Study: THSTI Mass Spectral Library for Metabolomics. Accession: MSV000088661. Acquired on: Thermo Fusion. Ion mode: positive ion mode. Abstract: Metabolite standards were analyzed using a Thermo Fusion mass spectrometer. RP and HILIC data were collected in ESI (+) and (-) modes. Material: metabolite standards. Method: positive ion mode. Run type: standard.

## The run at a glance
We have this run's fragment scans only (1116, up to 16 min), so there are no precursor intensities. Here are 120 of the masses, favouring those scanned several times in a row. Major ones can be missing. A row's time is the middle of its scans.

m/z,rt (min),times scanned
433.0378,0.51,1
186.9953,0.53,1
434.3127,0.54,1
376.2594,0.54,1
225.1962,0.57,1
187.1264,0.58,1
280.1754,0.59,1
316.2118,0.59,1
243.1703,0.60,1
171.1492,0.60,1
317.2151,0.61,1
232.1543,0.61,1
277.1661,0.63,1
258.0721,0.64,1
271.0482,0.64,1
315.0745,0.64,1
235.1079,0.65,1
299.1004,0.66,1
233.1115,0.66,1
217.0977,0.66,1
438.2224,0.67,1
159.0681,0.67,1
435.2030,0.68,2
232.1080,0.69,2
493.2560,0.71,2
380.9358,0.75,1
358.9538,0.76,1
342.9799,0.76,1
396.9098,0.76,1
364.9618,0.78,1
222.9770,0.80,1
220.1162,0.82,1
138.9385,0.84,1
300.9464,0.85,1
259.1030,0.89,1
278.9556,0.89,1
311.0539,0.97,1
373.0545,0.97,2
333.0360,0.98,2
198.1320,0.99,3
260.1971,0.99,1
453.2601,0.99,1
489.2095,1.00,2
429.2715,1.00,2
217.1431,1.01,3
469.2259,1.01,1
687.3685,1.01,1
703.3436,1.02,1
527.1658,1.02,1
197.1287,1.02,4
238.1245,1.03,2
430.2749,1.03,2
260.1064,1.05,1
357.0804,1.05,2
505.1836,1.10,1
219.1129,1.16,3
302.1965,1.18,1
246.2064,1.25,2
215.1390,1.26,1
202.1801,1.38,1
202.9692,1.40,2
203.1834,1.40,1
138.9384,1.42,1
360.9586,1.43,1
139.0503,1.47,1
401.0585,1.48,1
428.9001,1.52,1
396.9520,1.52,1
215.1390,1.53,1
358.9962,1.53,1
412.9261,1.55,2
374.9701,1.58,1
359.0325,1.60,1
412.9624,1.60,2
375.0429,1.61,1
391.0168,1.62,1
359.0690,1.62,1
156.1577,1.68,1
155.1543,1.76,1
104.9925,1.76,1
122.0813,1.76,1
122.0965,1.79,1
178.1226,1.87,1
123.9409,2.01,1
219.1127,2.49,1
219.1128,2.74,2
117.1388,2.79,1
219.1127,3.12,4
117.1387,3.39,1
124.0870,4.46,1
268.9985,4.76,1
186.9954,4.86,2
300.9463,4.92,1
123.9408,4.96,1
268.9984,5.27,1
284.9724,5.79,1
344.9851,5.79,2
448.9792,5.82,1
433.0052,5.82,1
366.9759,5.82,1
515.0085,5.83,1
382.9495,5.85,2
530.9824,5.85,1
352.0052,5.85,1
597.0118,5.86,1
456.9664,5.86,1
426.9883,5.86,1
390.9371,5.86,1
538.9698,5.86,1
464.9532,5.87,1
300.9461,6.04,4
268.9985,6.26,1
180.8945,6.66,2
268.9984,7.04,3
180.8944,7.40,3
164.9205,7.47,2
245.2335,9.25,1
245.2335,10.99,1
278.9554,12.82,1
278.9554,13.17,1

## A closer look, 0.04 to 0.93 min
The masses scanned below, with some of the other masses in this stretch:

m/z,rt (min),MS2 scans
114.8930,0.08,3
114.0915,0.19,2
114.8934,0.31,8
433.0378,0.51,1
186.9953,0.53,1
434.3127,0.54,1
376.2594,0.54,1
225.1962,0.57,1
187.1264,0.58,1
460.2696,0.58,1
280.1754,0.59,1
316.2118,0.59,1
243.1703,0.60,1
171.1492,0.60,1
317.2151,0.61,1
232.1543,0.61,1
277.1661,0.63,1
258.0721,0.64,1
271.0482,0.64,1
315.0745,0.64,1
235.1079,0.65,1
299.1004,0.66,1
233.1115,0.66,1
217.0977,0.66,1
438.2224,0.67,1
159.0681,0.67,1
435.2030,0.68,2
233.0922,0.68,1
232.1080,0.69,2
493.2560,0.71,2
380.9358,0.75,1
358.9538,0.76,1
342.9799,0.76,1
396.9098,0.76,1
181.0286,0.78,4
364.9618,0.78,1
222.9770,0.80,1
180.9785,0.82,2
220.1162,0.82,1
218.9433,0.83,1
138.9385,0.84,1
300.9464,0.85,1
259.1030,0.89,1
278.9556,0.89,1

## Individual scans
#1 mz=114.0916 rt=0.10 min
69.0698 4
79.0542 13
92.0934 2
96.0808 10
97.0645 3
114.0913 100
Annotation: Composition C6H12NO+; not identified further. (p = 1.00).
Annotated peaks:
- 114.0913: C6H12NO+ precursor
- 97.0645: C6H9O+ (NH3 lost)
- 96.0808: C6H10N+ (H2O lost)
- 79.0542: C6H7+ (H2O + NH3 lost)
- 69.0698: C5H9+ (CH3NO lost)

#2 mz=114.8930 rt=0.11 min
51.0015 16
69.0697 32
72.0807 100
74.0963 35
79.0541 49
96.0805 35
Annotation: No formula scored well. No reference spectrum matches.

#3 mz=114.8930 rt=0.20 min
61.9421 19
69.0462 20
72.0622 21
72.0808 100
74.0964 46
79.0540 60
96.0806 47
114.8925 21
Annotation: No formula scored well. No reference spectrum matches.

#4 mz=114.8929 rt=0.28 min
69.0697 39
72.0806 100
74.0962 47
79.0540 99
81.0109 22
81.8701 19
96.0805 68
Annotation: No formula scored well. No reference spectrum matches.

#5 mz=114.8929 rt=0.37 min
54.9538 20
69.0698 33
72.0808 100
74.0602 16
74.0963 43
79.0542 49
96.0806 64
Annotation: No formula scored well. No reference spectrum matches.

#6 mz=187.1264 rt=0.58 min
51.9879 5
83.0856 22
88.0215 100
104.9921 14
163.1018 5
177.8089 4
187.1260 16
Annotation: [M+H]+ of C9H18N2S, probably 3-cyclohexyl-1,1-dimethylthiourea, CN(C)C(=S)NC1CCCCC1. (p = 0.74).
Chance of each structure for C9H18N2S [M+H]+:
- 3-cyclohexyl-1,1-dimethylthiourea, CN(C)C(=S)NC1CCCCC1: 0.74
- something else: 0.26
Annotated peaks:
- 187.1260: C9H19N2S+ precursor
- 88.0215: C3H6NS+ (C6H13N lost)
- 83.0856: C6H11+ (*C1CCCCC1)

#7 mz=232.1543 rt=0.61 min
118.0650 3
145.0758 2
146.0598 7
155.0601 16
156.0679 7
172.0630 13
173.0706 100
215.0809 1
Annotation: Ion formula probably C11H22NO4+. Much of the strong signal is not assigned to this ion.

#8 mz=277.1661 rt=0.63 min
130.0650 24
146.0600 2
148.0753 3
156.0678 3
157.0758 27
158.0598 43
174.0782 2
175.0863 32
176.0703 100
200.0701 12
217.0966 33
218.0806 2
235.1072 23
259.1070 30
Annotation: Tentative formulas, best first: C14H21N4O2+ 0.66. The first would be C14H20N4O2 as [M+H]+. If C14H21N4O2+: fragments: 217.0966 C12H13N2O2+, 176.0703 C10H10NO2+, 175.0863 C10H11N2O+, 158.0598 C10H8NO+, 157.0758 C10H9N2+, 130.0650 C9H8N+. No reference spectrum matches.

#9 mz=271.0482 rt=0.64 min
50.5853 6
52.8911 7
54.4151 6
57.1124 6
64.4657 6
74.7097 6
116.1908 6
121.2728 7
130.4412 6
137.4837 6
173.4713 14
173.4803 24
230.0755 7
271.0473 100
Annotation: Composition C12H12KN2O3+; not identified further. This ion alone may not settle the call.

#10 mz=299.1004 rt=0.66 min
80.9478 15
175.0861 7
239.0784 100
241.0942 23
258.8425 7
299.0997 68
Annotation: Ion formula probably C14H16N2NaO4+. (p = 0.52).
Annotated peaks:
- 299.0997: C14H16N2NaO4+ precursor
- 241.0942: C12H14N2NaO2+ (C2H2O2 lost)
- 239.0784: C12H12N2NaO2+ (C2H4O2 lost)
- 175.0861: C10H11N2O+ (C4H5NaO3 lost)

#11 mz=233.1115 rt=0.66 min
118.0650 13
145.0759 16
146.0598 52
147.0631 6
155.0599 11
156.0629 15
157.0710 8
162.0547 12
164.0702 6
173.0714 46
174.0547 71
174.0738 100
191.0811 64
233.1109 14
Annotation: Composition C12H14N3O2+; not identified further. The selected precursor is its M+1 isotope peak. (p = 0.96)

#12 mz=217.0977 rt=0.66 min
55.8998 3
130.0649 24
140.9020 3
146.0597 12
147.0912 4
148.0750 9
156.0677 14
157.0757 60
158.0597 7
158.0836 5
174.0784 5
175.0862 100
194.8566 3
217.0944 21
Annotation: Ion formula probably C12H13N2O2+. (p = 0.58).
Annotated peaks:
- 217.0944: C12H13N2O2+ precursor
- 175.0862: C10H11N2O+ (C2H2O lost)
- 158.0597: C10H8NO+ (C2H5NO lost)
- 157.0757: C10H9N2+ (C2H4O2 lost)
- 156.0677: C10H8N2+•
- 148.0750: C9H10NO+ (C3H3NO lost)
- 146.0597: C9H8NO+ (C3H5NO lost)
- 130.0649: C9H8N+ (C3H5NO2 lost)

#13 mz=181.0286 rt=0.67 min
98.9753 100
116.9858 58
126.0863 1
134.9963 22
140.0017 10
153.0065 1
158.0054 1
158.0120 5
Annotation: Probably not a sample metabolite as such: calcium adduct ion, CaC6H9N2O2+. (p = 0.89)

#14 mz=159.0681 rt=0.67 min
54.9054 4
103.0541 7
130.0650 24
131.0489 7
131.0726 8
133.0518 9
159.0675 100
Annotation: Precursor loses CO to 131.0726. Low-mass fragments fit 130.0650 C9H8N+, 103.0541 C8H7+. Commonly read as 130.0650 (indole methylene), though other structures fit. No formula scored well. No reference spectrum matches.

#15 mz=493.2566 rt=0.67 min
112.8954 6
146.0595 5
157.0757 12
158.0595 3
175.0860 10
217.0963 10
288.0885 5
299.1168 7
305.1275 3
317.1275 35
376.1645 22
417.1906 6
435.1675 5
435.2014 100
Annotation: Low-mass fragments fit 157.0757 C10H9N2+, 146.0595 C9H8NO+. No formula scored well. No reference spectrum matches.

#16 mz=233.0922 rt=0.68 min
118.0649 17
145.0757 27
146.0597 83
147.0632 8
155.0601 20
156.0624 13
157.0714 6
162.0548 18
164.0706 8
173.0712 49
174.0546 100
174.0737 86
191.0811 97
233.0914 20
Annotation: Likely formula C12H12N2O3 ([M+H]+, ion C12H13N2O3+). (p = 0.75).
Annotated peaks:
- 233.0914: C12H13N2O3+ precursor
- 191.0811: C10H11N2O2+ (C2H2O lost)
- 174.0546: C10H8NO2+ (C2H5NO lost)
- 173.0712: C10H9N2O+ (C2H4O2 lost)
- 164.0706: C9H10NO2+ (C3H3NO lost)
- 162.0548: C9H8NO2+ (C3H5NO lost)
- 155.0601: C10H7N2+ (C2H6O3 lost)
- 146.0597: C9H8NO+ (C3H5NO2 lost)
- 145.0757: C9H9N2+ (C3H4O3 lost)
- 118.0649: C8H8N+ (C4H5NO3 lost)

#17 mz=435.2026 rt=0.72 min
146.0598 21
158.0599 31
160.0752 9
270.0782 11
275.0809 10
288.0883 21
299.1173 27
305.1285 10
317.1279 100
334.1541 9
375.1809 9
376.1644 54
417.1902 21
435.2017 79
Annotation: Likely formula C24H26N4O4 ([M+H]+, ion C24H27N4O4+). (p = 0.99). Likely class: Indoles and derivatives.
Annotated peaks:
- 435.2017: C24H27N4O4+ precursor
- 376.1644: C22H22N3O3+ (C2H5NO lost)
- 375.1809: C22H23N4O2+ (C2H4O2 lost)
- 334.1541: C20H20N3O2+ (C4H7NO2 lost)
- 317.1279: C20H17N2O2+ (C4H10N2O2 lost)
- 305.1285: C19H17N2O2+ (C5H10N2O2 lost)
- 299.1173: C20H15N2O+ (C4H12N2O3 lost)
- 288.0883: C18H12N2O2+•
- 275.0809: C17H11N2O2+ (C7H16N2O2 lost)
- 270.0782: C18H10N2O+•
- 160.0752: C10H10NO+
- 158.0599: C10H8NO+
- 146.0598: C9H8NO+

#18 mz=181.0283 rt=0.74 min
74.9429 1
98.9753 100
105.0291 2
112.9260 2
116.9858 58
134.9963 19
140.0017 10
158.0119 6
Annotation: Probably not a sample metabolite as such: calcium adduct ion, CaC6H9N2O2+. (p = 0.89)

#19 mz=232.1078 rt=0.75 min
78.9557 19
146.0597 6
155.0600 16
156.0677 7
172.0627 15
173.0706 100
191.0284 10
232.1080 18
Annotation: Composition C12H14N3O2+; not identified further. (p = 0.99).
Annotated peaks:
- 232.1080: C12H14N3O2+ precursor
- 173.0706: C10H9N2O+ (C2H5NO lost)
- 172.0627: C10H8N2O+•
- 155.0600: C10H7N2+ (C2H7NO2 lost)
- 146.0597: C9H8NO+ (C3H6N2O lost)

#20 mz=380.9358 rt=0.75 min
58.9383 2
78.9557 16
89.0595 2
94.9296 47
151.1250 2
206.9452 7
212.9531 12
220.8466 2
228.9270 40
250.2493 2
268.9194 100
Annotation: Ion formula probably C14H8KNaO5PS+. This ion alone may not settle the call. (p = 0.76)

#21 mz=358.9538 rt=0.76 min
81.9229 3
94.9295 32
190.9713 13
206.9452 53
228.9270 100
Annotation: Likely inorganic or metal-containing ion. (p = 0.65)

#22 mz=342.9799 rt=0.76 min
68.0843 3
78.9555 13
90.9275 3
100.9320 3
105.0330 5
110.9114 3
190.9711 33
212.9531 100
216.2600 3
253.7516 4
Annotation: Ion formula probably C14H9NaO5PS+. (p = 0.80).
Annotated peaks:
- 105.0330: C7H5O+

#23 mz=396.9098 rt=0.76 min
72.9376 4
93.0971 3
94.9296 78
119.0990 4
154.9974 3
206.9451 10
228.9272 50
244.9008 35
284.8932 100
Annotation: Likely inorganic or metal-containing ion. (p = 0.65)

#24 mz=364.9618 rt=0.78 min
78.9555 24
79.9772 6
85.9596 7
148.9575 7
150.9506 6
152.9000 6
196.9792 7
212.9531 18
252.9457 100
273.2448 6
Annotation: Likely inorganic or metal-containing ion. (p = 0.65)

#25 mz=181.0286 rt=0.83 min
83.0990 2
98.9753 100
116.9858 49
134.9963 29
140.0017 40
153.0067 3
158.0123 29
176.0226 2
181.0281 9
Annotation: Probably not a sample metabolite as such: calcium adduct ion, CaC6H9N2O2+. (p = 0.89)

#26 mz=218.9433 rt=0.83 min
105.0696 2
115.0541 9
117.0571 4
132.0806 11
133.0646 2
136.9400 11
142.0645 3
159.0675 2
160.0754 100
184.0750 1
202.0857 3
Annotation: No formula scored well. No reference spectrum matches.

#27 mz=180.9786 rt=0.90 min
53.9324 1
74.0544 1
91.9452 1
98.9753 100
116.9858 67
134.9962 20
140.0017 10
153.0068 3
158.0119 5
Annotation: Likely inorganic or metal-containing ion. (p = 0.80)

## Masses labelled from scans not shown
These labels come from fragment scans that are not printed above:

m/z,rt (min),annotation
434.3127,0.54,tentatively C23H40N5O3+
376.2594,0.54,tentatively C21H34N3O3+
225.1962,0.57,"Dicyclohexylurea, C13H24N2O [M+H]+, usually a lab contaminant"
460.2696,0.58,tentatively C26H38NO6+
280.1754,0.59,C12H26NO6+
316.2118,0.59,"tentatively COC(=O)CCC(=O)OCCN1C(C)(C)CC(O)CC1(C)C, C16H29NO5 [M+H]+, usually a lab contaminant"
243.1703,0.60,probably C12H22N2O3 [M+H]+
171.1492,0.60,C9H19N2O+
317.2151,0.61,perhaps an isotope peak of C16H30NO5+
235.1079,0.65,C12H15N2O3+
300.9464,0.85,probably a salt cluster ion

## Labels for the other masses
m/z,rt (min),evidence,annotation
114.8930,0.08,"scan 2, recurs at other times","unlabelled (perhaps background, or a peak's tail)"
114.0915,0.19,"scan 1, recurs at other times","C6H12NO+ (perhaps background, or a peak's tail)"
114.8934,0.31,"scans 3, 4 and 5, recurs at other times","unlabelled (perhaps background, or a peak's tail)"
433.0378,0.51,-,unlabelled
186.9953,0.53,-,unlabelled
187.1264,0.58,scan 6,"likely 3-cyclohexyl-1,1-dimethylthiourea, C9H18N2S [M+H]+"
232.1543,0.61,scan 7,tentatively C11H22NO4+ (the spectrum may be mixed)
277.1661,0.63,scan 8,unlabelled
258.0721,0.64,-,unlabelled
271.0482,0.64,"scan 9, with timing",probably [M+K]+ of the molecule that gives 233.0922 (C12H12N2O3)
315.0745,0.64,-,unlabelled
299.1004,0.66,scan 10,tentatively C14H16N2NaO4+
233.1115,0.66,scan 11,perhaps an isotope peak of C12H14N3O2+
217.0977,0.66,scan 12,tentatively C12H13N2O2+
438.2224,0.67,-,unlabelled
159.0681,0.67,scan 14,unlabelled
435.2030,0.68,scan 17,probably C24H26N4O4 [M+H]+
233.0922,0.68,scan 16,probably C12H12N2O3 [M+H]+
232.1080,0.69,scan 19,C12H14N3O2+
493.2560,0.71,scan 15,unlabelled
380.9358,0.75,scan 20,tentatively C14H8KNaO5PS+
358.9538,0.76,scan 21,probably an inorganic or metal-containing ion
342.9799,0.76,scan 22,tentatively C14H9NaO5PS+
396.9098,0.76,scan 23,probably an inorganic or metal-containing ion
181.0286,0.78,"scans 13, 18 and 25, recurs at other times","probably a calcium adduct ion (perhaps background, or a peak's tail)"
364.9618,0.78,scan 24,probably an inorganic or metal-containing ion
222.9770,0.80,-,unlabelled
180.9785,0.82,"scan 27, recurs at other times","probably an inorganic or metal-containing ion (perhaps background, or a peak's tail)"
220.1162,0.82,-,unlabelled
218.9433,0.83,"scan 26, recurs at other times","unlabelled (perhaps background, or a peak's tail)"
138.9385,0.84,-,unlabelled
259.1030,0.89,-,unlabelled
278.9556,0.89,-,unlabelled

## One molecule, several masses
- At 0.68 min, 2 masses probably come from one molecule, C12H12N2O3: 233.0922 [M+H]+ and 271.0482 [M+K]+.